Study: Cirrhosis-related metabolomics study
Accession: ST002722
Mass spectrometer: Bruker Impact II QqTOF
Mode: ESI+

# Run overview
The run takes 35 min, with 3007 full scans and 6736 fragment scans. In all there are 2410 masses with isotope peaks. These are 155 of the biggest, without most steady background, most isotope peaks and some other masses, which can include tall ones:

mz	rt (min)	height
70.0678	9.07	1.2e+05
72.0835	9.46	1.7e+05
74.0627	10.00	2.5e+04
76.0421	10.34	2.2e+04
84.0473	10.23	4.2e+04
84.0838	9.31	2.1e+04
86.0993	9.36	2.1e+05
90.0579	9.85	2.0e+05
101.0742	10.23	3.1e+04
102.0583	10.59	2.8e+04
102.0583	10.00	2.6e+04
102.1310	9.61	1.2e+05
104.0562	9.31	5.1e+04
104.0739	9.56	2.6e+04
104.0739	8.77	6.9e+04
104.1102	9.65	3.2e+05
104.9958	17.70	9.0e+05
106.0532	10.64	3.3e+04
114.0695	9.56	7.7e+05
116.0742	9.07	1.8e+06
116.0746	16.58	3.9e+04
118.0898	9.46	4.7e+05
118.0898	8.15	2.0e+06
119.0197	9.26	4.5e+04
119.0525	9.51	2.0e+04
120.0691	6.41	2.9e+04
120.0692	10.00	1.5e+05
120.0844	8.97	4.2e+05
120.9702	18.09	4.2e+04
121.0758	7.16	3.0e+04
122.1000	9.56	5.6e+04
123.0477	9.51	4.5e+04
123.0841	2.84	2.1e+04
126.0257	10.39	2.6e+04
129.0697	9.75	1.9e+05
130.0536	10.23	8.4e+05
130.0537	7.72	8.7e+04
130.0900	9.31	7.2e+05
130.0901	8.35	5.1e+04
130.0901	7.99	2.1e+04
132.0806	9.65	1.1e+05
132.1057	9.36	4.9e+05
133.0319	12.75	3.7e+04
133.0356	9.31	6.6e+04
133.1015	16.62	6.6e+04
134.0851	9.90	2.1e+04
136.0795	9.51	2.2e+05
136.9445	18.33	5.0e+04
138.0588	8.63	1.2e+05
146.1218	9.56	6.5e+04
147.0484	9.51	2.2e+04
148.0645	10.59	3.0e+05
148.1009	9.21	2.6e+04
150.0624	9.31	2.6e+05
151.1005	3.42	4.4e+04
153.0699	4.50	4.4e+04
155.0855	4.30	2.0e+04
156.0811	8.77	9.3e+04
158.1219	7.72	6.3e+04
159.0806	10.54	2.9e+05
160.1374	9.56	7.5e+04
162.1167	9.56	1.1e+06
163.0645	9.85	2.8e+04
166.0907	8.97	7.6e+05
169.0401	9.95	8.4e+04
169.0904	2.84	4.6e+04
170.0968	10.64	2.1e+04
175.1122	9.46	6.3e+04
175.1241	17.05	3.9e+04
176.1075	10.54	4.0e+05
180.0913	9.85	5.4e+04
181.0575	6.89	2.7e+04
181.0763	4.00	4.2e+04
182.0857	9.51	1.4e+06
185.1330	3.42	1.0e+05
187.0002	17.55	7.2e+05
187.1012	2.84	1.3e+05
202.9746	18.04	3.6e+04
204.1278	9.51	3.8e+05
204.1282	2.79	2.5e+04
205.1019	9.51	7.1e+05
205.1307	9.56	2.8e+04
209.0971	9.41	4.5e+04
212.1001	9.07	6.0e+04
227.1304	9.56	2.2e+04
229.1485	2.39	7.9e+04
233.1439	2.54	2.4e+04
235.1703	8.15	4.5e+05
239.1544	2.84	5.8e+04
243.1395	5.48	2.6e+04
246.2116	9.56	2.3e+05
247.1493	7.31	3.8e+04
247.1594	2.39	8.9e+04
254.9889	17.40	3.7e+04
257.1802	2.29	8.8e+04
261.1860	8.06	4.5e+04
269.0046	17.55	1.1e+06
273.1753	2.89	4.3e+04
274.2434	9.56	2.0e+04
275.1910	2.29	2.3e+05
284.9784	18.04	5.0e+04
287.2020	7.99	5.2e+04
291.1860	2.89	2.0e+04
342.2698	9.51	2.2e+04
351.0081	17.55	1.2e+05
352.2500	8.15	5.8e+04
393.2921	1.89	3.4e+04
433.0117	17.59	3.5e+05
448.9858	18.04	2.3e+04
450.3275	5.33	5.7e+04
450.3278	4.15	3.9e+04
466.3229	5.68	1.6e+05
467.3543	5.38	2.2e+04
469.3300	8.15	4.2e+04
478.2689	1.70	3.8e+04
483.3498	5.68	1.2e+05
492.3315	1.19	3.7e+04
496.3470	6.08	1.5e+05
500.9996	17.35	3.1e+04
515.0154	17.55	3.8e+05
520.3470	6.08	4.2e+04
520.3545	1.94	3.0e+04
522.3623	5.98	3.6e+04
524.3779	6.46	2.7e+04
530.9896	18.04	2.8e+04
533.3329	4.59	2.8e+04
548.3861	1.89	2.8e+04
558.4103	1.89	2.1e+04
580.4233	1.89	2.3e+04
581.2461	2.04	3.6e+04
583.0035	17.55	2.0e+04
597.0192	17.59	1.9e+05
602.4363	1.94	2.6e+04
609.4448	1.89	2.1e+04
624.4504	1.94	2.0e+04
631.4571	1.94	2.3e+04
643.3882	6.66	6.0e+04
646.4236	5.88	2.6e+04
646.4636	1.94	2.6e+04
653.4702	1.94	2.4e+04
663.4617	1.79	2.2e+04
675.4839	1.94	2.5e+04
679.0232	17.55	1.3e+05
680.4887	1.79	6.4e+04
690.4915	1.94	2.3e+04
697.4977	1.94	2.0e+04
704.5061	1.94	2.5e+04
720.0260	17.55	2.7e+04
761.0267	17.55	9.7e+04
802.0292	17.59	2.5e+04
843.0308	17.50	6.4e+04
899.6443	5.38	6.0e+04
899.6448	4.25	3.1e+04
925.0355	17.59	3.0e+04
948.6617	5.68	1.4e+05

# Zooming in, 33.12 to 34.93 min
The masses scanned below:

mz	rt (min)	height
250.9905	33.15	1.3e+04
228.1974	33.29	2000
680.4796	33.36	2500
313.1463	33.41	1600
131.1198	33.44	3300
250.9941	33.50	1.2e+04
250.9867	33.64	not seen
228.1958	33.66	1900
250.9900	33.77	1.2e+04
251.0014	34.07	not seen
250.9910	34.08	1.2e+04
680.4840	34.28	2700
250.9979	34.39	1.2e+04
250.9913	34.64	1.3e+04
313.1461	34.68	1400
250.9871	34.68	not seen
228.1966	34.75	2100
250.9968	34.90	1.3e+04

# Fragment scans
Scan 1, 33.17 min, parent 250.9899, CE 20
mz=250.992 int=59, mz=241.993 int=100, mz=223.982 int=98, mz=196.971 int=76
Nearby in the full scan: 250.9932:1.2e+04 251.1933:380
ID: Likely inorganic or metal-containing ion. Confidence 0.80.

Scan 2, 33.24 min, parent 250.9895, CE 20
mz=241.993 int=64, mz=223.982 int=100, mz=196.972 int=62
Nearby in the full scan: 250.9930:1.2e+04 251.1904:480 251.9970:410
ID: Likely inorganic or metal-containing ion. Confidence 0.80.

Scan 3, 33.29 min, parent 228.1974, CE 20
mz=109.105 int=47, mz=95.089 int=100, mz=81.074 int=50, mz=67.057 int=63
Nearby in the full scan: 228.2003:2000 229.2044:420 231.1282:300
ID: Ion formula C13H26NO2+; adduct and structure open. This scan alone may not settle the call. Much of the strong signal is not assigned to this ion.

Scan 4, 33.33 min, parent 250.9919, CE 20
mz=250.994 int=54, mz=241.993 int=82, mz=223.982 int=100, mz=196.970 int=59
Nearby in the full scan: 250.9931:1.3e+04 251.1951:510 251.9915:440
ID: Likely inorganic or metal-containing ion. Confidence 0.80.

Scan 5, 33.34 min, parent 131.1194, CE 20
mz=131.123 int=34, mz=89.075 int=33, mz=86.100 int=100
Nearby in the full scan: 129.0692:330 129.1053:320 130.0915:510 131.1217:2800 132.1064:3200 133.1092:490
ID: Ion formula C6H15N2O+; adduct and structure open. This scan alone may not settle the call. Much of the strong signal is not assigned to this ion.

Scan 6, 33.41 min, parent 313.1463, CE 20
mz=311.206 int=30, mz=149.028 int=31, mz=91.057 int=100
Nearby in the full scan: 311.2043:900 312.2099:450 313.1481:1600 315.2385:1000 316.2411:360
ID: Ion formula C19H21O4+; adduct and structure open. This scan alone may not settle the call. Much of the strong signal is not assigned to this ion.

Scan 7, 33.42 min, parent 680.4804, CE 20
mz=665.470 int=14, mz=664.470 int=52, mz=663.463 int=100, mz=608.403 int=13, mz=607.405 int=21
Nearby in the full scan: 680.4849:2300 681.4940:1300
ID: Tentative composition C42H67NO4P+. This spectrum alone may not be enough to confirm it.

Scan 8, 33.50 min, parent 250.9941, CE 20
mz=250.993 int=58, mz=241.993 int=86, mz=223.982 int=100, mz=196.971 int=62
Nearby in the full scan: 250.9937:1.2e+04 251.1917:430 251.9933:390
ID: Likely inorganic or metal-containing ion. Confidence 0.80.

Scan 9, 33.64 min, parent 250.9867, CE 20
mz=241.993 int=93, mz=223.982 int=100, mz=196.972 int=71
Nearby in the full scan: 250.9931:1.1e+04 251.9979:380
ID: Likely inorganic or metal-containing ion. Confidence 0.80.

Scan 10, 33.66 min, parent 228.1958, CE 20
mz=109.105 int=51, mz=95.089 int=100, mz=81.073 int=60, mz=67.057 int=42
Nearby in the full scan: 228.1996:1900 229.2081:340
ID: Tentative composition C13H26NO2+. This scan alone may not settle the call. Much of the strong signal is not assigned to this ion.

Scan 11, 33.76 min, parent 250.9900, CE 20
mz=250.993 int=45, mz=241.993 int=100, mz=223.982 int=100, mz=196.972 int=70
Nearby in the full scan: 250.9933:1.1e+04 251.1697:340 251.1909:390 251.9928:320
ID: Likely inorganic or metal-containing ion. Confidence 0.80.

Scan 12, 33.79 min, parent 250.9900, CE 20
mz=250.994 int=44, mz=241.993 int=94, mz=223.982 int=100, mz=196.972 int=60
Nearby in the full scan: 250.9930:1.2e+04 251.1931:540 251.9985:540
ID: Likely inorganic or metal-containing ion. Confidence 0.80.

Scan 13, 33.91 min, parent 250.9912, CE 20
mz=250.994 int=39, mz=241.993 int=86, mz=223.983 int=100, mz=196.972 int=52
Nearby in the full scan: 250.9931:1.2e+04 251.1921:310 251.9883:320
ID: Likely inorganic or metal-containing ion. Confidence 0.80.

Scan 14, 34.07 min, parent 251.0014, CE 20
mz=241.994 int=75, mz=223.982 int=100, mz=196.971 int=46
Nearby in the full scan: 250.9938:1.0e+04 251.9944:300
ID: Likely inorganic or metal-containing ion. This scan alone may not settle the call. Confidence 0.70.

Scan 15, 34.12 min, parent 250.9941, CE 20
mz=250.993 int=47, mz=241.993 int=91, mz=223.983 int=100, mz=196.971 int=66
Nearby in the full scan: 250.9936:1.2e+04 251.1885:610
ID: Likely inorganic or metal-containing ion. Confidence 0.80.

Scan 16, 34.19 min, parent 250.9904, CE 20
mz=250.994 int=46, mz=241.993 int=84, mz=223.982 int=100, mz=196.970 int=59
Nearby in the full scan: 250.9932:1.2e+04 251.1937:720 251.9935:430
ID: Likely inorganic or metal-containing ion. Confidence 0.80.

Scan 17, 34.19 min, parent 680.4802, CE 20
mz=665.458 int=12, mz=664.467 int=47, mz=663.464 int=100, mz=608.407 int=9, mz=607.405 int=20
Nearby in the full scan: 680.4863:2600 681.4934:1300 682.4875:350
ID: Tentative composition C42H67NO4P+. This spectrum alone may not be enough to confirm it.

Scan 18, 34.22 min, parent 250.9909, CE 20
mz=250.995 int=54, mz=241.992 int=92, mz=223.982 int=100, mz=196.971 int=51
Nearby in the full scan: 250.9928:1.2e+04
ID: Likely inorganic or metal-containing ion. Confidence 0.80.

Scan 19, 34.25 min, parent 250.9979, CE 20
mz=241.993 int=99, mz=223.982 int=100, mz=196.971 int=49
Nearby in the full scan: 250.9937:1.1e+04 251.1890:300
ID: Likely inorganic or metal-containing ion. This scan alone may not settle the call. Confidence 0.76.

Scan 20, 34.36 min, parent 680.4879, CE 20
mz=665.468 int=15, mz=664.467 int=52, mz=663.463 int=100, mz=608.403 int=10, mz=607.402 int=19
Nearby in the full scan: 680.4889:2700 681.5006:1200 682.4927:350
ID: Tentative composition C42H67NO4P+.

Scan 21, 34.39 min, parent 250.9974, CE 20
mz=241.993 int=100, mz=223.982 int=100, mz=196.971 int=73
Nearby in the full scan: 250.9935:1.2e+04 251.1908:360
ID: Likely inorganic or metal-containing ion. This scan alone may not settle the call. Confidence 0.74.

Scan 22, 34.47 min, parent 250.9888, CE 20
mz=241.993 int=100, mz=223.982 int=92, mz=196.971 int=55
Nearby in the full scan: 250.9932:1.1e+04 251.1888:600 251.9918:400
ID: Likely inorganic or metal-containing ion. Confidence 0.80.

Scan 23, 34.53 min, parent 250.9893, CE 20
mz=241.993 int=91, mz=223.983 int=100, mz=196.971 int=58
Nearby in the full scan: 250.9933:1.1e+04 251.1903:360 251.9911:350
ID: Likely inorganic or metal-containing ion. Confidence 0.80.

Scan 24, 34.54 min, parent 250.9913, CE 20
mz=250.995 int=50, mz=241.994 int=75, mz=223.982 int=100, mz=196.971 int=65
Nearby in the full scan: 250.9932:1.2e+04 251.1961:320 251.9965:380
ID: Likely inorganic or metal-containing ion. Confidence 0.80.

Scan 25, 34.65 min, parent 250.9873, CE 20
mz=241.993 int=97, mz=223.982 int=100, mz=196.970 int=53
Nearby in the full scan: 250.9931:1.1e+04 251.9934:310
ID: Likely inorganic or metal-containing ion. Confidence 0.80.

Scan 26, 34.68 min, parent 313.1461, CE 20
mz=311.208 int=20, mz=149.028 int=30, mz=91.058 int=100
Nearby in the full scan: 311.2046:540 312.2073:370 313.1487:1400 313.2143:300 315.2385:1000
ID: Tentative composition C19H21O4+. This scan alone may not settle the call. Much of the strong signal is not assigned to this ion.

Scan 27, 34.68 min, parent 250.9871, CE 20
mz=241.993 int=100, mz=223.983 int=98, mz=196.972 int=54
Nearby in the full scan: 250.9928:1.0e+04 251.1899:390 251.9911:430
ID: Likely inorganic or metal-containing ion. Confidence 0.80.

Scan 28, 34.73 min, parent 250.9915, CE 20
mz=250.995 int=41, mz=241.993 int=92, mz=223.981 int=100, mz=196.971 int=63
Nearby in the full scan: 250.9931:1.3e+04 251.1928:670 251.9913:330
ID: Likely inorganic or metal-containing ion. Confidence 0.80.

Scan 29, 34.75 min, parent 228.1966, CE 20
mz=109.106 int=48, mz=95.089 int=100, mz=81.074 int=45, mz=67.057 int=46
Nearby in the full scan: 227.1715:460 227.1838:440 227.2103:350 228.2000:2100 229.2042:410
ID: Tentative composition C13H26NO2+. This scan alone may not settle the call. Much of the strong signal is not assigned to this ion.

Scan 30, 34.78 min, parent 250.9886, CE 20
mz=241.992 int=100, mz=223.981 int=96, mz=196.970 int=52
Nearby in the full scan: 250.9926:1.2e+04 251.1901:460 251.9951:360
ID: Likely inorganic or metal-containing ion. Confidence 0.80.

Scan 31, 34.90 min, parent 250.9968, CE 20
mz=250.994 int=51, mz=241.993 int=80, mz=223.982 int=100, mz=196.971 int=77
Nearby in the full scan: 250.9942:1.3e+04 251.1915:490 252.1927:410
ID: Likely inorganic or metal-containing ion. Confidence 0.80.

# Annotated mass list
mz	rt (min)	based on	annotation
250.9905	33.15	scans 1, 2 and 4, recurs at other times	probably an inorganic or metal-containing ion (perhaps background, or a peak's tail)
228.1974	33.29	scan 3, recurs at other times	probably C13H26NO2+ (the spectrum may be mixed) (perhaps background, or a peak's tail)
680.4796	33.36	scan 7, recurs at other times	tentatively C42H67NO4P+ (perhaps background, or a peak's tail)
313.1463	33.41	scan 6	probably C19H21O4+ (the spectrum may be mixed)
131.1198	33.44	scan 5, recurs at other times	probably C6H15N2O+ (the spectrum may be mixed) (perhaps background, or a peak's tail)
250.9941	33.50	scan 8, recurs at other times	probably an inorganic or metal-containing ion (perhaps background, or a peak's tail)
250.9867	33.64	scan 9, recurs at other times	probably an inorganic or metal-containing ion (not in the survey scan, so doubtful) (perhaps background, or a peak's tail)
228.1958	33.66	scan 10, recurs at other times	tentatively C13H26NO2+ (the spectrum may be mixed) (perhaps background, or a peak's tail)
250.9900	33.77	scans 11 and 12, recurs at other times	probably an inorganic or metal-containing ion (perhaps background, or a peak's tail)
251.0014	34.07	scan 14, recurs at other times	probably an inorganic or metal-containing ion (not in the survey scan, so doubtful) (perhaps background, or a peak's tail)
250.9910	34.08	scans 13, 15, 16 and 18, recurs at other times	probably an inorganic or metal-containing ion (perhaps background, or a peak's tail)
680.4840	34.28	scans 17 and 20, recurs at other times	tentatively C42H67NO4P+ (perhaps background, or a peak's tail)
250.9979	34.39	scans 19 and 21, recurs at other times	probably an inorganic or metal-containing ion (perhaps background, or a peak's tail)
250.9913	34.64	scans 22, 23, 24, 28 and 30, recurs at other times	probably an inorganic or metal-containing ion (perhaps background, or a peak's tail)
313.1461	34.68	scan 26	tentatively C19H21O4+ (the spectrum may be mixed)
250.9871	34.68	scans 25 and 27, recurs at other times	probably an inorganic or metal-containing ion (not in the survey scan, so doubtful) (perhaps background, or a peak's tail)
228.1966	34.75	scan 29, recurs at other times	tentatively C13H26NO2+ (the spectrum may be mixed) (perhaps background, or a peak's tail)
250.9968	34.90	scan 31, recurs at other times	probably an inorganic or metal-containing ion (perhaps background, or a peak's tail)